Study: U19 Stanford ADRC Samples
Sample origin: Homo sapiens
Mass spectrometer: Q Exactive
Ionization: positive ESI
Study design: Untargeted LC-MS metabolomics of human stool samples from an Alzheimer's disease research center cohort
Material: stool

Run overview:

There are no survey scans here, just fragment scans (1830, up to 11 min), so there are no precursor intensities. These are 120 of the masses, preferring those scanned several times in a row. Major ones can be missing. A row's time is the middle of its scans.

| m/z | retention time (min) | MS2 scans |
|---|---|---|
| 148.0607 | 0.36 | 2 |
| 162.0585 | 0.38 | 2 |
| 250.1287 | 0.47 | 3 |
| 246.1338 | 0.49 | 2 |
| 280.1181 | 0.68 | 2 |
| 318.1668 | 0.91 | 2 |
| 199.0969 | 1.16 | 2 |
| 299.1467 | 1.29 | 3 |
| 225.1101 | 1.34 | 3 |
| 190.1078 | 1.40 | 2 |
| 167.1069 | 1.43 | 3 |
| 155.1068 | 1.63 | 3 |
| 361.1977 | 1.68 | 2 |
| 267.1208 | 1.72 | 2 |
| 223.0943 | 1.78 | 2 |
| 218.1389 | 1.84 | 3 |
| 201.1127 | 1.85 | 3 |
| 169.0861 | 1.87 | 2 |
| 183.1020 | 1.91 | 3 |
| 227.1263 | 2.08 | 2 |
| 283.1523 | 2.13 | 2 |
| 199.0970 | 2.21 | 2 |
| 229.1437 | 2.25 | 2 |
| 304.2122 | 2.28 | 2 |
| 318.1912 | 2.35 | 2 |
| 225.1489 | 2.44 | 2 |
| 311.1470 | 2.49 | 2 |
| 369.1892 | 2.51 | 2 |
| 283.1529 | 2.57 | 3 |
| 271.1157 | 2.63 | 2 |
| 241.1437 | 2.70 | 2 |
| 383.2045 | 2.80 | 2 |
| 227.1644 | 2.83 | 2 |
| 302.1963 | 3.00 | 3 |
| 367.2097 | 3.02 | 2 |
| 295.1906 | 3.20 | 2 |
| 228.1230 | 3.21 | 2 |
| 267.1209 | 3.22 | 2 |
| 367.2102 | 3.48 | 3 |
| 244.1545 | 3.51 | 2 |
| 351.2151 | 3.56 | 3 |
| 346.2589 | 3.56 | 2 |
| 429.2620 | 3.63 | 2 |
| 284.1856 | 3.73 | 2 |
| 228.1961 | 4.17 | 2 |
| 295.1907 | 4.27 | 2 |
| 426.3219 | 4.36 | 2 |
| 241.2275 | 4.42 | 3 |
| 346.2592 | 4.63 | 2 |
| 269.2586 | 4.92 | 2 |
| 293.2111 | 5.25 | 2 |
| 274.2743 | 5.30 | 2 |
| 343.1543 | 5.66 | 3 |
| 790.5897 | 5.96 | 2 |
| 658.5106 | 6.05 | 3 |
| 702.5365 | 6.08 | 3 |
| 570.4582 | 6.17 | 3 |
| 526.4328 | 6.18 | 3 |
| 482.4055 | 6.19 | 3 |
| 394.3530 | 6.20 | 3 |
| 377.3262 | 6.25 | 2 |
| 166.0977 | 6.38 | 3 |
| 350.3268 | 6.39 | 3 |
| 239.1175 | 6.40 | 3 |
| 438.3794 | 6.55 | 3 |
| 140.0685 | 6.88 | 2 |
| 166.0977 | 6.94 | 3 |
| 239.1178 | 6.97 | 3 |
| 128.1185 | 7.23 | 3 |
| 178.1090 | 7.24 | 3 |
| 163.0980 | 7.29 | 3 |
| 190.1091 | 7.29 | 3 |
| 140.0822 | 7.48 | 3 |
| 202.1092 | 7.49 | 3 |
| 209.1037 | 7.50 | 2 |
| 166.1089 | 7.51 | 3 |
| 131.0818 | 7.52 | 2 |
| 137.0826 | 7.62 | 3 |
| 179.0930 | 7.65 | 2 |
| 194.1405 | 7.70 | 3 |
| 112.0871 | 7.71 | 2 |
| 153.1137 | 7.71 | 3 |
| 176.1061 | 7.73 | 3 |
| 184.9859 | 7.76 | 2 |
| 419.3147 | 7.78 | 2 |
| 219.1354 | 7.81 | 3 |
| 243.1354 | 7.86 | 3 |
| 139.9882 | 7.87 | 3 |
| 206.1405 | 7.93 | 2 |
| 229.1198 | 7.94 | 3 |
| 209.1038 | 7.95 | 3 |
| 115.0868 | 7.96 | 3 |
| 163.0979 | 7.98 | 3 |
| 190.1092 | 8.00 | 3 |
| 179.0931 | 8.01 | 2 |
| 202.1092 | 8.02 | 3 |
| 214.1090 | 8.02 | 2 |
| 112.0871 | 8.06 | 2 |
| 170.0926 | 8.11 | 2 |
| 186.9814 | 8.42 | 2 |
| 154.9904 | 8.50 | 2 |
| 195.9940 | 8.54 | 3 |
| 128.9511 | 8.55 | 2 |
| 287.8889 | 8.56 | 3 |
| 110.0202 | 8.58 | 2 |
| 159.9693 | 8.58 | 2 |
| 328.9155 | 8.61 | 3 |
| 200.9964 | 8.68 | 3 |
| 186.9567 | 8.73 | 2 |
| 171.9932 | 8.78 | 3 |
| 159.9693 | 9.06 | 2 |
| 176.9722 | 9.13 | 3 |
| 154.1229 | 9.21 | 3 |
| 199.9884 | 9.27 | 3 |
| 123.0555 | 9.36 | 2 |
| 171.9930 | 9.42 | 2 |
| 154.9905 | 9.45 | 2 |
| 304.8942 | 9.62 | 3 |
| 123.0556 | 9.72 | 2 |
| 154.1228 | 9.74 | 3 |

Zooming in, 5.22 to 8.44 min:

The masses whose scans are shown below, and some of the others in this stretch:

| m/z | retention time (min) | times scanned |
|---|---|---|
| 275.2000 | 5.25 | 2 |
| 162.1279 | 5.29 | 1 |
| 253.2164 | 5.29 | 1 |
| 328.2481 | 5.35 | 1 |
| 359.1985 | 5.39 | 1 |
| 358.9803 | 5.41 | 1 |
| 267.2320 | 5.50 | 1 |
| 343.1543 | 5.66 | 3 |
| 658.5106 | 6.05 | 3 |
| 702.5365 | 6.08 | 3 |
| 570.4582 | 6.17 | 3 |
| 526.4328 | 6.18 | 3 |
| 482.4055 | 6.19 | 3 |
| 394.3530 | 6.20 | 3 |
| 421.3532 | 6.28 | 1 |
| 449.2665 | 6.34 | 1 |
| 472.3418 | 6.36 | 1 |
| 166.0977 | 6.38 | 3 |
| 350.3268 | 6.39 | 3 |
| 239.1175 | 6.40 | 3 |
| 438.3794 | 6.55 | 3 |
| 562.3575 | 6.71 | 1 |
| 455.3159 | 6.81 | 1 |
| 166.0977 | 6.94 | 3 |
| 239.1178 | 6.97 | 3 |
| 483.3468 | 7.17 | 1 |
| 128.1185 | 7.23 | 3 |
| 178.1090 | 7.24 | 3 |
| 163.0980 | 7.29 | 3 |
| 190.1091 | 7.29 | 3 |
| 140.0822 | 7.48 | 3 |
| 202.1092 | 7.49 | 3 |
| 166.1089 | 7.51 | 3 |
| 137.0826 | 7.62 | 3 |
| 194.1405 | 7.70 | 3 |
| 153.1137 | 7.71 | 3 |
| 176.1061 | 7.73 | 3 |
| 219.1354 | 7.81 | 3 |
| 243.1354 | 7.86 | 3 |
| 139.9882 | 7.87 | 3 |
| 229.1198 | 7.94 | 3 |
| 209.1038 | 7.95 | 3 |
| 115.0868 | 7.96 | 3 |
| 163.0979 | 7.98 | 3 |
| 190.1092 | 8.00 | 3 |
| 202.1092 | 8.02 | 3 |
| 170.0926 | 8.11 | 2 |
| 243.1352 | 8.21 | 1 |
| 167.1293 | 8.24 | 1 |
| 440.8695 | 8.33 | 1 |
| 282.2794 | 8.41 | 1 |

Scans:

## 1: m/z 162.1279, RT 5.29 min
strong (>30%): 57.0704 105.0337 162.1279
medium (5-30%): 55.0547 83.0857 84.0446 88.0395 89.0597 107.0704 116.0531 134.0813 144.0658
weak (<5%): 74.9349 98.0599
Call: Best ion formula, uncertain: C11H16N+. This ion alone may not settle the call.

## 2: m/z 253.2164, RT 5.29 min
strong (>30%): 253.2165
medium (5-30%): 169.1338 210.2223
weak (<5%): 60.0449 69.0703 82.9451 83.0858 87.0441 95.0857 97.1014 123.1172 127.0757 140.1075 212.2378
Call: Best ion formula, uncertain: C16H29O2+.
Peak formulas, by exact mass: 69.0703 C5H9+; 83.0858 C6H11+; 87.0441 C4H7O2+; 95.0857 C7H11+; 97.1014 C7H13+; 123.1172 C9H15+; 127.0757 C7H11O2+; 253.2165 C16H29O2+ precursor
Possible structures for C16H28O2 [M+H]+ (probability): Cioteronel, CCC(CCCCC1CCC2CC(=O)CC12)OC, p=0.46; Hydnocarpic acid, O=C(O)CCCCCCCCCCC1C=CCC1, p=0.05; something else, p=0.49

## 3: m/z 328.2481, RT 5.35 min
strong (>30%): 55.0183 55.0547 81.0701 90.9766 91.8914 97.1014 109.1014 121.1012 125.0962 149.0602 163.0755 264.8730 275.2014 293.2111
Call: The ion is C18H34NO4+. This scan alone may not settle the call.
Peak formulas, by exact mass: 55.0183 C3H3O+; 55.0547 C4H7+; 81.0701 C6H9+; 97.1014 C7H13+; 109.1014 C8H13+; 121.1012 C9H13+; 125.0962 C8H13O+; 149.0602 C9H9O2+; 163.0755 C10H11O2+; 275.2014 C18H27O2+ loss of 2 H2O + NH3; 293.2111 C18H29O3+ loss of H2O + NH3

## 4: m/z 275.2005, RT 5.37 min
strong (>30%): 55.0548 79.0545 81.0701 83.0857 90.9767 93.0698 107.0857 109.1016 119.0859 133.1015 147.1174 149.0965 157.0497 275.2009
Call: The ion is C18H27O2+.
Peak formulas, by exact mass: 55.0548 C4H7+; 79.0545 C6H7+; 81.0701 C6H9+; 83.0857 C6H11+; 93.0698 C7H9+; 107.0857 C8H11+; 109.1016 C8H13+; 119.0859 C9H11+; 133.1015 C10H13+; 147.1174 C11H15+; 149.0965 C10H13O+; 275.2009 C18H27O2+ precursor

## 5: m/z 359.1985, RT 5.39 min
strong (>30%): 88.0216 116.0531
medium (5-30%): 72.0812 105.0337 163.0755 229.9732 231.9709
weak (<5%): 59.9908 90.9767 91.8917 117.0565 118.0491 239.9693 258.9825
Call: Best ion formula, uncertain: C20H32KO3+. This ion alone may not settle the call. Some main peaks are unassigned, so the spectrum may be mixed.

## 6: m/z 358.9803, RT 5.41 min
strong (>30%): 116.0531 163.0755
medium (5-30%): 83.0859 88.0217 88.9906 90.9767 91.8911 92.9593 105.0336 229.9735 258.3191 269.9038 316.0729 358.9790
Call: By mass alone: 83.0859 C6H11+.

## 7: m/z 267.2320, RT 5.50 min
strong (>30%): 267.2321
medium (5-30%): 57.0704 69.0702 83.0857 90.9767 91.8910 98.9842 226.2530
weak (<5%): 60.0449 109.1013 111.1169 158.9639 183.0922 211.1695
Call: The ion is C17H31O2+. This scan alone may not settle the call.

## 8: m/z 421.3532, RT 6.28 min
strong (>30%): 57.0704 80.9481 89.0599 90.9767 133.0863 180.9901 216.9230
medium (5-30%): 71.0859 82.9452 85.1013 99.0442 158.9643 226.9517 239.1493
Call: By mass alone: 133.0863 C6H13O3+, 99.0442 C5H7O2+, 89.0599 C4H9O2+, 85.1013 C6H13+, 71.0859 C5H11+, 57.0704 C4H9+. Commonly read as 133.0863 (polyethylene glycol unit), 89.0599 (polyethylene glycol unit), though other structures fit.

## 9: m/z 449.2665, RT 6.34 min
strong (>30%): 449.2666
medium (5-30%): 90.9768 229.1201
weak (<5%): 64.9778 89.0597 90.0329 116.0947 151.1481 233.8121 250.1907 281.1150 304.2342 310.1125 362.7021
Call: By mass alone: 151.1481 C11H19+, 89.0597 C4H9O2+. Commonly read as 89.0597 (polyethylene glycol unit), though other structures fit.

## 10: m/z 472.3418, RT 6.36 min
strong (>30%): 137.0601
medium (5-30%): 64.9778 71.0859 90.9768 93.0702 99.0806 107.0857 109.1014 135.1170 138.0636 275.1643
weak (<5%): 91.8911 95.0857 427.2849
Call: Likely formula C29H42O4 ([M+NH4]+, ion C29H46NO4+).
Peak formulas, by exact mass: 71.0859 C5H11+; 93.0702 C7H9+; 99.0806 C6H11O+; 107.0857 C8H11+; 109.1014 C8H13+; 135.1170 C10H15+; 137.0601 C8H9O2+; 275.1643 C17H23O3+; 427.2849 C27H39O4+ loss of C2H7N

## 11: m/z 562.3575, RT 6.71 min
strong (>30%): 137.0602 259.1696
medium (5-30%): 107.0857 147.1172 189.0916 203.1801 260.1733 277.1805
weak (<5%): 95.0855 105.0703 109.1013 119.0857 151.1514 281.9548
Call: Formula candidates: C28H52NO10+, score 0.12. By mass alone: 147.1172 C11H15+, 137.0602 C8H9O2+, 107.0857 C8H11+.

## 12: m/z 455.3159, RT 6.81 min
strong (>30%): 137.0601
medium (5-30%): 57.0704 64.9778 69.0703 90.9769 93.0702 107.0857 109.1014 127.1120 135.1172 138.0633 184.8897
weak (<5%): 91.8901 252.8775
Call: Best ion formula, uncertain: C29H43O4+.
Peak formulas, by exact mass: 57.0704 C4H9+; 69.0703 C5H9+; 93.0702 C7H9+; 107.0857 C8H11+; 109.1014 C8H13+; 127.1120 C8H15O+; 135.1172 C10H15+; 137.0601 C8H9O2+

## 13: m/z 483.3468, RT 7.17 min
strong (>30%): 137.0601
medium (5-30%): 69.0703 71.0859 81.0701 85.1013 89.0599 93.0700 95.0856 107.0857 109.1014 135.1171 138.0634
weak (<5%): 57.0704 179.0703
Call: Formula candidates: C31H47O4+, score 0.85. If C31H47O4+: peaks explained: 179.0703 C10H11O3+, 137.0601 C8H9O2+, 135.1171 C10H15+, 109.1014 C8H13+, 107.0857 C8H11+, 95.0856 C7H11+, 93.0700 C7H9+, 85.1013 C6H13+, 81.0701 C6H9+, 71.0859 C5H11+, 69.0703 C5H9+, 57.0704 C4H9+.

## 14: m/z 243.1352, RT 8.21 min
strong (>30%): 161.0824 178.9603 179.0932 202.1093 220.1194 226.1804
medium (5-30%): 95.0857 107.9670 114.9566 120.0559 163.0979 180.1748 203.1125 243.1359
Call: The ion is C12H15N6+. This ion alone may not settle the call.

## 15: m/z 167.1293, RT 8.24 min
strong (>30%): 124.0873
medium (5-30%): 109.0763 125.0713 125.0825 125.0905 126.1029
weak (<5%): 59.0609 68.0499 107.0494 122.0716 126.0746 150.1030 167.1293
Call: The ion is C8H15N4+. This scan alone may not settle the call.
Peak formulas, by exact mass: 59.0609 C2H7N2+; 109.0763 C6H9N2+ loss of C2H6N2; 124.0873 C6H10N3+ loss of C2H5N; 125.0825 C5H9N4+ loss of C3H6; 126.1029 C6H12N3+ loss of C2H3N; 167.1293 C8H15N4+ precursor

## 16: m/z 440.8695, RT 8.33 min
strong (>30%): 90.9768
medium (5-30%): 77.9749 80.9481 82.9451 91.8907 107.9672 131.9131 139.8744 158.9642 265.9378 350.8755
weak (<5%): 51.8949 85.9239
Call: Likely inorganic or metal-containing ion.

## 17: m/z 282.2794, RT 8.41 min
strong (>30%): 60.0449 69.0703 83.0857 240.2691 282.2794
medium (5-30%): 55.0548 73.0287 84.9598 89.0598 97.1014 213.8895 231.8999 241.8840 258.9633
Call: The ion is C18H36NO+.

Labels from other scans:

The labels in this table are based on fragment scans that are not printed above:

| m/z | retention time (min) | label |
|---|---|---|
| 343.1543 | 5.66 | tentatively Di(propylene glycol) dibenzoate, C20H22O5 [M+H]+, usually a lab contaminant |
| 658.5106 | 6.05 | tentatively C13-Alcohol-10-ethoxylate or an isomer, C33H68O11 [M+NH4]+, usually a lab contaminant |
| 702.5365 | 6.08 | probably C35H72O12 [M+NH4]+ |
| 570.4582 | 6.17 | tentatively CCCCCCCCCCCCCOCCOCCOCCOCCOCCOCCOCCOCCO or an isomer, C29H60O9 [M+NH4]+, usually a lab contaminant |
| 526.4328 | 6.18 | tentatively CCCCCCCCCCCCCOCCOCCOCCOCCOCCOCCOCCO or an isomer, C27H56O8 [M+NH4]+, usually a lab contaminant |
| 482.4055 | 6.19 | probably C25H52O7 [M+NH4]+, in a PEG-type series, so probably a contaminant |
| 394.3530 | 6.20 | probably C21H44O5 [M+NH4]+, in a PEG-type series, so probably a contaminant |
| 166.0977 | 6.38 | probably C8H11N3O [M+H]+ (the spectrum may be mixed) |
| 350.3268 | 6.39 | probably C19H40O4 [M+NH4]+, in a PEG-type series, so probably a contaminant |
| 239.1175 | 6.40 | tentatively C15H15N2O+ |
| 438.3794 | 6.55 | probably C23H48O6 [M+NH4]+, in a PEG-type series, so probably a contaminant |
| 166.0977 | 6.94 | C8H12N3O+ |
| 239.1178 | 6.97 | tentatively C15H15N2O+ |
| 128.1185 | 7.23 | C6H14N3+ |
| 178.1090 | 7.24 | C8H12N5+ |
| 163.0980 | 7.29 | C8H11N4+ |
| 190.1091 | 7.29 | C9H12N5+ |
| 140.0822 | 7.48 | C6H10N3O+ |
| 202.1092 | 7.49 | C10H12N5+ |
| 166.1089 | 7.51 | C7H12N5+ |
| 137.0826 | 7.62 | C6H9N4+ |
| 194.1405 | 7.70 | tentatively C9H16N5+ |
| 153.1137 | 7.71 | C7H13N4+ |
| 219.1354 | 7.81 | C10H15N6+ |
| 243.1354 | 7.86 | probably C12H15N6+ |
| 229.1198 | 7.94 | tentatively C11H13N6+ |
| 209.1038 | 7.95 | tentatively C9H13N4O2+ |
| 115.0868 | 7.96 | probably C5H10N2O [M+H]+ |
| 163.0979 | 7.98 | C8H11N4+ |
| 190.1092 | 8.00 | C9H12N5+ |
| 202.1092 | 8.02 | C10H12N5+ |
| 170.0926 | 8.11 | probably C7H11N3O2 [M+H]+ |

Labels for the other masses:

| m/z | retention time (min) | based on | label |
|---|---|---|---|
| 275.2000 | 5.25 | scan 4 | C18H27O2+ |
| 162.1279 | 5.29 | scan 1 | tentatively C11H16N+ |
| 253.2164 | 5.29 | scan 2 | tentatively C16H29O2+ |
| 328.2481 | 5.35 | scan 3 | probably C18H34NO4+ |
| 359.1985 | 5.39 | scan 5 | tentatively C20H32KO3+ (the spectrum may be mixed) |
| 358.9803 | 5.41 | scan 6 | no label |
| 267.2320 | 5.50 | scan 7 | probably C17H31O2+ |
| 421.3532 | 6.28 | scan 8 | no label |
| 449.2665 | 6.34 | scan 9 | no label |
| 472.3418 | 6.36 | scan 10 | probably C29H42O4 [M+NH4]+ |
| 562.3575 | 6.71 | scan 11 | no label |
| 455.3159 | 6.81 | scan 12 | tentatively C29H43O4+ |
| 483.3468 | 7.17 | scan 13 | no label |
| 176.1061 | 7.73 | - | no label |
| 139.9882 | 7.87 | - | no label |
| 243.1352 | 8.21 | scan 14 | probably C12H15N6+ |
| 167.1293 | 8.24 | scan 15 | probably C8H15N4+ |
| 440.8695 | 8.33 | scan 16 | probably an inorganic or metal-containing ion |
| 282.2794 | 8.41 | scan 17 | probably C18H36NO+ |